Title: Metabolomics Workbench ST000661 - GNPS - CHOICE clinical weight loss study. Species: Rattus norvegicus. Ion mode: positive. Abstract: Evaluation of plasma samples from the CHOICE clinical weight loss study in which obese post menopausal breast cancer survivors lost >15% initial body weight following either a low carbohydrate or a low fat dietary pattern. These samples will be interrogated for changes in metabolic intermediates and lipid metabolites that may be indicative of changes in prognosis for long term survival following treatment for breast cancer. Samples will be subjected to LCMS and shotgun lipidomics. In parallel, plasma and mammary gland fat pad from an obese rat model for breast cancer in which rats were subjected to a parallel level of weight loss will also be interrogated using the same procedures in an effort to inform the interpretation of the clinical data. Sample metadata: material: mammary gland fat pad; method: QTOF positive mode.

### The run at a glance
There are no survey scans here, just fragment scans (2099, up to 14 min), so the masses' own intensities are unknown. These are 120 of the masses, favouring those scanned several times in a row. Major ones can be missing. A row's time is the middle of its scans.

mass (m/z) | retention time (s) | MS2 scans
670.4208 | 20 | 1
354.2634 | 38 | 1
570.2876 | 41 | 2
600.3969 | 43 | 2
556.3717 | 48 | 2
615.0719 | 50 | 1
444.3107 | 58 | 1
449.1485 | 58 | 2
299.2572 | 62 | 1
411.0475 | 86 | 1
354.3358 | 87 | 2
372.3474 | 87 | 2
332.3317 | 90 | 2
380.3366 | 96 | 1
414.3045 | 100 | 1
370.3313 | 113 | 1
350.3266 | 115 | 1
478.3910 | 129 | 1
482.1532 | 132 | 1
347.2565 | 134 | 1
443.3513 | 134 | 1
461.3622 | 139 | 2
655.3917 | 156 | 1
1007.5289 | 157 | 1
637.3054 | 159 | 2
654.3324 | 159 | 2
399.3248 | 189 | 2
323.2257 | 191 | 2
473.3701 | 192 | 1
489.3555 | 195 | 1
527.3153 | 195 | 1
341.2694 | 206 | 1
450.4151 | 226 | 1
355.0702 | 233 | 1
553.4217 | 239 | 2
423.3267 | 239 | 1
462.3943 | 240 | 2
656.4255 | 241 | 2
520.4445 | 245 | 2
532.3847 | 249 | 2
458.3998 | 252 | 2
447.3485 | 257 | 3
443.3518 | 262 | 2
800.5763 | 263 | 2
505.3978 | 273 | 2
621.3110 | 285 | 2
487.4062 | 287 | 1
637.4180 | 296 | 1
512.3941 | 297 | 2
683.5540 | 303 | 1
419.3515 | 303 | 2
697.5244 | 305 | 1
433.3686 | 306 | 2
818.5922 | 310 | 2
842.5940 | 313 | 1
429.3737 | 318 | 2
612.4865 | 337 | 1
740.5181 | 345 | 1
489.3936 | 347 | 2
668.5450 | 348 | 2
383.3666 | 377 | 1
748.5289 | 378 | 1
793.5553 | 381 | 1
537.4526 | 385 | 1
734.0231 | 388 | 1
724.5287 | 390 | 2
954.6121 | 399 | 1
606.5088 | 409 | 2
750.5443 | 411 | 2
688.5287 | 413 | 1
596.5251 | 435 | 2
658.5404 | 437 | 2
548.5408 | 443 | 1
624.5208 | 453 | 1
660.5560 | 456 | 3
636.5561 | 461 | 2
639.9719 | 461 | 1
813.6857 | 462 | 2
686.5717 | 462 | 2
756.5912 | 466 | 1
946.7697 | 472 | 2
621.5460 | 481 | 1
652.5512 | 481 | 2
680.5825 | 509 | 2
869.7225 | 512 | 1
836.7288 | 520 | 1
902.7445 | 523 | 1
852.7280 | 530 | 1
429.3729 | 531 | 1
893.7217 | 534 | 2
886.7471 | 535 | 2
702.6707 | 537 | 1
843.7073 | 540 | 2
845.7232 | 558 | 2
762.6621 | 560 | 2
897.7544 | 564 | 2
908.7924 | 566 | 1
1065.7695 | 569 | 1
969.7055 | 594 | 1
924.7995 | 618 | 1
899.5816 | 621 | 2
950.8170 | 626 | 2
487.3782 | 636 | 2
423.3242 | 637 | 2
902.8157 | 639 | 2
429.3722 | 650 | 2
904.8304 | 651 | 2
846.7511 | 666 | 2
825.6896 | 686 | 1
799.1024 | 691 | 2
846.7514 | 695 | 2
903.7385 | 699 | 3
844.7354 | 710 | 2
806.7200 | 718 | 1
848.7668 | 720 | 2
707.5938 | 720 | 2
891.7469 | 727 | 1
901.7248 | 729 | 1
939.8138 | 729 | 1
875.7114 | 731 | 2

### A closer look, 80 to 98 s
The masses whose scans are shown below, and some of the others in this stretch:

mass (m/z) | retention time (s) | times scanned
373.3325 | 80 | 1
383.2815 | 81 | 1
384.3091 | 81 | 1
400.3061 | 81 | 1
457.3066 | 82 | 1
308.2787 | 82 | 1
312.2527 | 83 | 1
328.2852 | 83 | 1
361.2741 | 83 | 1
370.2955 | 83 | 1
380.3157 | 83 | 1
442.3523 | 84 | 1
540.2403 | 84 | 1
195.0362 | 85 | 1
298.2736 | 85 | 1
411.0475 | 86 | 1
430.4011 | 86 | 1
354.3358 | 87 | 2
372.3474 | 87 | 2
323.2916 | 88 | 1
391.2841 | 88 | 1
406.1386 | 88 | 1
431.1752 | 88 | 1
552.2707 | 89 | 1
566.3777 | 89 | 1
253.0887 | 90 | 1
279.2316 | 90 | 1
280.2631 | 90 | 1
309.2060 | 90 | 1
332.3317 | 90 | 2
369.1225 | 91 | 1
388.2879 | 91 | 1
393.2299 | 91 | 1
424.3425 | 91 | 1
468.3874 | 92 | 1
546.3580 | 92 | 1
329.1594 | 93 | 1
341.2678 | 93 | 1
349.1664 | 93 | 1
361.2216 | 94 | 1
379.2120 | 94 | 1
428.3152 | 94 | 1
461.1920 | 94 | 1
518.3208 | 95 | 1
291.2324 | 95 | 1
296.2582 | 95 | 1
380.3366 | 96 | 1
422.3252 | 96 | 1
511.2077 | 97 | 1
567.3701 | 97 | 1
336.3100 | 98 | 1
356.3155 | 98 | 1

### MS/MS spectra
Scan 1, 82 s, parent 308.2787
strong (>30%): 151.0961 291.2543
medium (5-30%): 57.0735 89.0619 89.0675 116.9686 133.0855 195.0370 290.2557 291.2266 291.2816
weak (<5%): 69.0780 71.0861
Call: Ion formula probably C16H38NO4+. The call may need more than this one scan.
Possible structures for C16H34O4 [M+NH4]+ (probability): 0.25 2-[2-(2-decoxyethoxy)ethoxy]ethanol, CCCCCCCCCCOCCOCCOCCO | 0.11 2-[2-(2-decan-2-yloxyethoxy)ethoxy]ethanol, CCCCCCCCC(C)OCCOCCOCCO | 0.64 other
Annotated peaks: 291.2543: C16H35O4+ loss of NH3 | 151.0961: C6H15O4+ | 71.0861: C5H11+

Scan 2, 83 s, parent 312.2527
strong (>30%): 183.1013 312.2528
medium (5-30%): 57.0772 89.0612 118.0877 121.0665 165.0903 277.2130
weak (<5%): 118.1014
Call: Ranked ion formulas (unconfirmed): C18H34NO3+, score 0.48. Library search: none.

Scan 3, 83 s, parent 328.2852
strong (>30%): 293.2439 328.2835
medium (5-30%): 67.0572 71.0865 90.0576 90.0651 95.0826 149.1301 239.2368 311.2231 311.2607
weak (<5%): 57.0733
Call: The ion is C19H38NO3+.

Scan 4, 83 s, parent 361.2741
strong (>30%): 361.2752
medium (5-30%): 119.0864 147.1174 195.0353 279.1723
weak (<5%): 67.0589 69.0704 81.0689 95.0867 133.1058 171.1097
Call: C23H37O3+; most likely C23H36O3 as [M+H]+. No structure assigned.
Possible structures for C23H36O3 [M+H]+ (probability): 0.46 Drostanolone propionate, CCC(=O)OC1CCC2C3CCC4CC(=O)C(C)CC4(C)C3CCC12C | 0.11 CC(=O)OC1CCC2C3CCC4C(C)C(=O)C(C)CC4(C)C3CCC12C | 0.07 CCC(=O)OC1CCC2C3CC(C)C4CC(=O)CCC4(C)C3CCC12C | 0.36 other
Annotated peaks: 361.2752: precursor | 147.1174: C11H15+ | 119.0864: C9H11+ | 95.0867: C7H11+ | 81.0689: C6H9+ | 69.0704: C5H9+

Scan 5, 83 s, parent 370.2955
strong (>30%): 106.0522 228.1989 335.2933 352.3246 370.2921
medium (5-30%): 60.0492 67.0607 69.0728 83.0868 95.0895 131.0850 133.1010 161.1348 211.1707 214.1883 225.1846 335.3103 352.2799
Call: Low-mass fragments fit 133.1010 C10H13+, 83.0868 C6H11+. Formula: undetermined. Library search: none.

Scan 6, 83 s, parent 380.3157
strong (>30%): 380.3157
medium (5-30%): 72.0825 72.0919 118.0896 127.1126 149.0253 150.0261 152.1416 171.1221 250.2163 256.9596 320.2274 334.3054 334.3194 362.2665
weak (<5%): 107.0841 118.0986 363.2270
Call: Ion formula probably C23H42NO3+.

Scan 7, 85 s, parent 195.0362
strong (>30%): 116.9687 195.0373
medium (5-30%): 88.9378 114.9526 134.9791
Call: Likely inorganic or metal-containing ion.

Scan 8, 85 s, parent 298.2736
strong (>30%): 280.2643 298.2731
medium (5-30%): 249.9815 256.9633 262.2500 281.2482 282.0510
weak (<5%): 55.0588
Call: Ion formula probably C18H36NO2+. This scan alone may not settle the call.
Annotated peaks: 298.2731: precursor | 281.2482: C18H33O2+ loss of NH3 | 280.2643: C18H34NO+ loss of H2O

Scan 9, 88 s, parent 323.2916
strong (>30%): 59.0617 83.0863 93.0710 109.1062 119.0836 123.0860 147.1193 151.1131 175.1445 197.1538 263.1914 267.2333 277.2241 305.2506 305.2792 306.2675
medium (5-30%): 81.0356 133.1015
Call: Low-mass fragments fit 93.0710 C7H9+, 83.0863 C6H11+. Formula: undetermined. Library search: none.

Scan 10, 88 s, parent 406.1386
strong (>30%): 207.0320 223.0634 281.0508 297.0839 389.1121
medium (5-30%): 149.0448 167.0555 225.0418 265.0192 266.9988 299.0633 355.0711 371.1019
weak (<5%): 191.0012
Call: Likely siloxane background ion.

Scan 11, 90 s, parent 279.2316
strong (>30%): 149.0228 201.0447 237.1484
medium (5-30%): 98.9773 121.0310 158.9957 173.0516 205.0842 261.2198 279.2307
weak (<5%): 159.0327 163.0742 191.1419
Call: Ion formula probably C18H31O2+. This ion alone may not settle the call. Some main peaks are unassigned, so the spectrum may be mixed.

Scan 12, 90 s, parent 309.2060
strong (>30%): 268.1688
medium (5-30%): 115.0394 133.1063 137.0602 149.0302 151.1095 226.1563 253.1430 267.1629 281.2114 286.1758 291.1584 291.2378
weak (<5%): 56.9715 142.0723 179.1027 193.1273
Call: Losses from the precursor: CO to 281.2114, C4H8 to 253.1430. Ranked ion formulas (unconfirmed): C18H29O4+, score 0.57. Top candidate: [M+H]+ of C18H28O4. If C18H29O4+: assigned product ions: 281.2114 C17H29O3+, 253.1430 C14H21O4+, 137.0602 C8H9O2+, 115.0394 C5H7O3+. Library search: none.

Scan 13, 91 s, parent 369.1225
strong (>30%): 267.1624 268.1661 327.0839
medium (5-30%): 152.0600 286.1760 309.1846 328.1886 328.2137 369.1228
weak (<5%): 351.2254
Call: Ion formula probably C21H22O4P+. This scan alone may not settle the call. Some main peaks are unassigned, so the spectrum may be mixed.

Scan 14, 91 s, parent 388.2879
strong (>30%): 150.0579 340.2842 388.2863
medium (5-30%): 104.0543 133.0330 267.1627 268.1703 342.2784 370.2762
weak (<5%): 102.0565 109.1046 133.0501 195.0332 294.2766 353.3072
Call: Losses from the precursor: H2O to 370.2762, CH4S to 340.2842. Ranked ion formulas (unconfirmed): C21H42NO3S+, score 0.85. Top candidate: [M+H]+ of C21H41NO3S. If C21H42NO3S+: fragments: 370.2762 C21H40NO2S+, 340.2842 C20H38NO3+, 150.0579 C5H12NO2S+, 133.0330 C5H9O2S+. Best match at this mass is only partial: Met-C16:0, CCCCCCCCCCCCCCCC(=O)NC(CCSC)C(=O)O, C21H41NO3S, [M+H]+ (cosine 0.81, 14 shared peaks).

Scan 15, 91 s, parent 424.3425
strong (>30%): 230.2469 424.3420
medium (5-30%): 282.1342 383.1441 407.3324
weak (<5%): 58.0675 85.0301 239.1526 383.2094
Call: Ranked ion formulas (unconfirmed): C25H46NO4+, score 0.22. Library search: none.

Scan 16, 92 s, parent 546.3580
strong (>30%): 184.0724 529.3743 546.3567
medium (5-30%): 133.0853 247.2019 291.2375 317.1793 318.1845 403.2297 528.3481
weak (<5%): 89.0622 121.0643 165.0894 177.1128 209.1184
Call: C28H53NO7P+; most likely C28H52NO7P as [M+H]+. No structure assigned. Class: Glycerophospholipids.
Annotated peaks: 546.3567: precursor | 528.3481: C28H51NO6P+ loss of H2O | 318.1845: C15H29NO4P+ | 209.1184: C12H17O3+ | 184.0724: C5H15NO4P+ | 121.0643: C8H9O+

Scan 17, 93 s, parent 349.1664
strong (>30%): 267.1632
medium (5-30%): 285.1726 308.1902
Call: Ranked ion formulas (unconfirmed): C18H26N2O3P+, score 0.09. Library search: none.

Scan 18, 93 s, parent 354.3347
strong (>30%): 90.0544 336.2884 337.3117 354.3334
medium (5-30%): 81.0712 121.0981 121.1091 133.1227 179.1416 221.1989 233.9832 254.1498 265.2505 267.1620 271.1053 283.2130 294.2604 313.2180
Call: Ion formula probably C22H44NO2+.

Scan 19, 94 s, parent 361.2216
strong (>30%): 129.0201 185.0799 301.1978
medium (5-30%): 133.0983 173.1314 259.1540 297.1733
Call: Ion formula probably C18H33O7+.

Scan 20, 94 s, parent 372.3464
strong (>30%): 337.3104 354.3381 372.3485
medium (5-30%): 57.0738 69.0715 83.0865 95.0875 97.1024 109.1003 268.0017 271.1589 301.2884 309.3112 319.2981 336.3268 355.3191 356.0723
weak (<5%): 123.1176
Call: The ion is C22H46NO3+.
Annotated peaks: 372.3485: precursor | 355.3191: C22H43O3+ loss of NH3 | 354.3381: C22H44NO2+ loss of H2O | 337.3104: C22H41O2+ loss of H2O + NH3 | 336.3268: C22H42NO+ loss of 2 H2O | 319.2981: C22H39O+ loss of 2 H2O + NH3 | 301.2884: C22H37+ | 123.1176: C9H15+ | 109.1003: C8H13+ | 97.1024: C7H13+ | 83.0865: C6H11+

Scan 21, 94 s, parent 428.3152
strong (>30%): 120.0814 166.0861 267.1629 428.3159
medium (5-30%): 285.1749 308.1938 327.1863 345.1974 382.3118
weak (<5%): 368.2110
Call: C27H42NO3+; most likely C27H41NO3 as [M+H]+. No structure assigned. Class: Carboxylic acids and derivatives.
Annotated peaks: 428.3159: precursor | 382.3118: C26H40NO+ loss of CH2O2 | 267.1629: C18H21NO+• | 166.0861: C9H12NO2+ | 120.0814: C8H10N+

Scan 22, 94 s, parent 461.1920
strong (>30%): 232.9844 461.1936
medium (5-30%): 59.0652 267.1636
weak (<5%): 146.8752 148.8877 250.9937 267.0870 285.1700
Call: Formula: undetermined. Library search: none.

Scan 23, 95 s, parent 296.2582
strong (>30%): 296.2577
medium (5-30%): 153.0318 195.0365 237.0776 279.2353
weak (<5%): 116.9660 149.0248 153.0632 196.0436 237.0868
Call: Ion formula probably C18H34NO2+. This scan alone may not settle the call.

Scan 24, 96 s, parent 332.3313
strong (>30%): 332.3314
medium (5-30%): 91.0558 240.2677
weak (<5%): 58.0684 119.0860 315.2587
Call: Benzyl-dimethyl-tetradecylammonium, CCCCCCCCCCCCCC[N+](C)(C)Cc1ccccc1 or a close isomer (C23H42N, [M]+). Class: Benzene and substituted derivatives.
Annotated peaks: 332.3314: precursor | 240.2677: C16H34N+ loss of C7H8 | 119.0860: C9H11+

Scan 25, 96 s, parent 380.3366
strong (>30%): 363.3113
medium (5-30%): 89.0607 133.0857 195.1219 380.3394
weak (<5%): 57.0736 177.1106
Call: [M+NH4]+ of C20H42O5; probably 3,6,9,12-Tetraoxatetracosan-1-ol, CCCCCCCCCCCCOCCOCCOCCOCCO or a near isomer. Class: Organooxygen compounds.
Annotated peaks: 380.3394: precursor | 363.3113: C20H43O5+ loss of NH3 | 195.1219: C8H19O5+

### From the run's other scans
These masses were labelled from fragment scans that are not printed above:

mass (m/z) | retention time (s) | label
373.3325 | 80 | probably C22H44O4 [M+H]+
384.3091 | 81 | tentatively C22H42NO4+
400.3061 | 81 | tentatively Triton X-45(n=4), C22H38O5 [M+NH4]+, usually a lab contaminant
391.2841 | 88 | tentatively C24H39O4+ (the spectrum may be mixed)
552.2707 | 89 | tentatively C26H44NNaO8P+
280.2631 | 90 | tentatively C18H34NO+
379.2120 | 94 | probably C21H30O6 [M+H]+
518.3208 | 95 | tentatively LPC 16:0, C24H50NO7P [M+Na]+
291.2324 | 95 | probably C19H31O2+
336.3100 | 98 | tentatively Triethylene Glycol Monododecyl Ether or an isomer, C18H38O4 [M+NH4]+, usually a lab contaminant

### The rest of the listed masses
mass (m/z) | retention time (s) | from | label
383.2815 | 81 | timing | probably [M+H]+ of the molecule that gives 400.3061 (tentatively Triton X-45(n=4)), usually a lab contaminant
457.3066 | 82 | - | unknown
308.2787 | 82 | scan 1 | tentatively C16H38NO4+
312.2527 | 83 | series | likely an ethoxylated polymer, one of a series 44.026 Da apart in neutral mass
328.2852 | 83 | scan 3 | probably C19H38NO3+
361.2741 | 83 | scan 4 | probably C23H36O3 [M+H]+
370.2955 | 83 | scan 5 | unknown
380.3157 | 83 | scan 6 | tentatively C23H42NO3+
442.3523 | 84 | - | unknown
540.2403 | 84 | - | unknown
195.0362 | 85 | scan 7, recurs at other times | probably an inorganic or metal-containing ion (perhaps background, or a peak's tail)
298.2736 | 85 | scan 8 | tentatively C18H36NO2+
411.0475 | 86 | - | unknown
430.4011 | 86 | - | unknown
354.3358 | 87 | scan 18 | tentatively C22H44NO2+
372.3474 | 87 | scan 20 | C22H46NO3+
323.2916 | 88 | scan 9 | unknown
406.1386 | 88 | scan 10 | probably a siloxane background ion
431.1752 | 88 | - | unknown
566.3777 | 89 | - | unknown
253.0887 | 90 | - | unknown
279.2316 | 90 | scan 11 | tentatively C18H31O2+ (the spectrum may be mixed)
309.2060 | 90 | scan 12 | unknown
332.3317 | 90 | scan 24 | Benzyl-dimethyl-tetradecylammonium or an isomer, C23H42N [M]+, usually a lab contaminant
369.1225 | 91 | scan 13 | tentatively C21H22O4P+ (the spectrum may be mixed)
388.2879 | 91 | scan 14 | unknown
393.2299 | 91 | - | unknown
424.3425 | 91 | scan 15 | unknown
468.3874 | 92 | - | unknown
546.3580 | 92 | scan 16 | probably C28H52NO7P [M+H]+
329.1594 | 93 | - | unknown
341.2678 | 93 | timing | probably [M+Na]+ of the molecule that gives 336.3100 (tentatively Triethylene Glycol Monododecyl Ether or an isomer), usually a lab contaminant
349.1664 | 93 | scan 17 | unknown
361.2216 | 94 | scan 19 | tentatively C18H33O7+
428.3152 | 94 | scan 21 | probably C27H41NO3 [M+H]+
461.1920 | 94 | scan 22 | unknown
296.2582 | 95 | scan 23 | tentatively C18H34NO2+
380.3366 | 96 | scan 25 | likely 3,6,9,12-Tetraoxatetracosan-1-ol or an isomer, C20H42O5 [M+NH4]+, usually a lab contaminant
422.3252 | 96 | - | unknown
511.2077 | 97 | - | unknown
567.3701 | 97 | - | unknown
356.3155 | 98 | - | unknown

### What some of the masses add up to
- At 81 s, 2 masses probably come from one molecule, tentatively Triton X-45(n=4) (C22H38O5), usually a lab contaminant: 400.3061 [M+NH4]+ and 383.2815 [M+H]+.
- At 98 s, 2 masses probably come from one molecule, tentatively Triethylene Glycol Monododecyl Ether or an isomer (C18H38O4), usually a lab contaminant: 336.3100 [M+NH4]+ and 341.2678 [M+Na]+.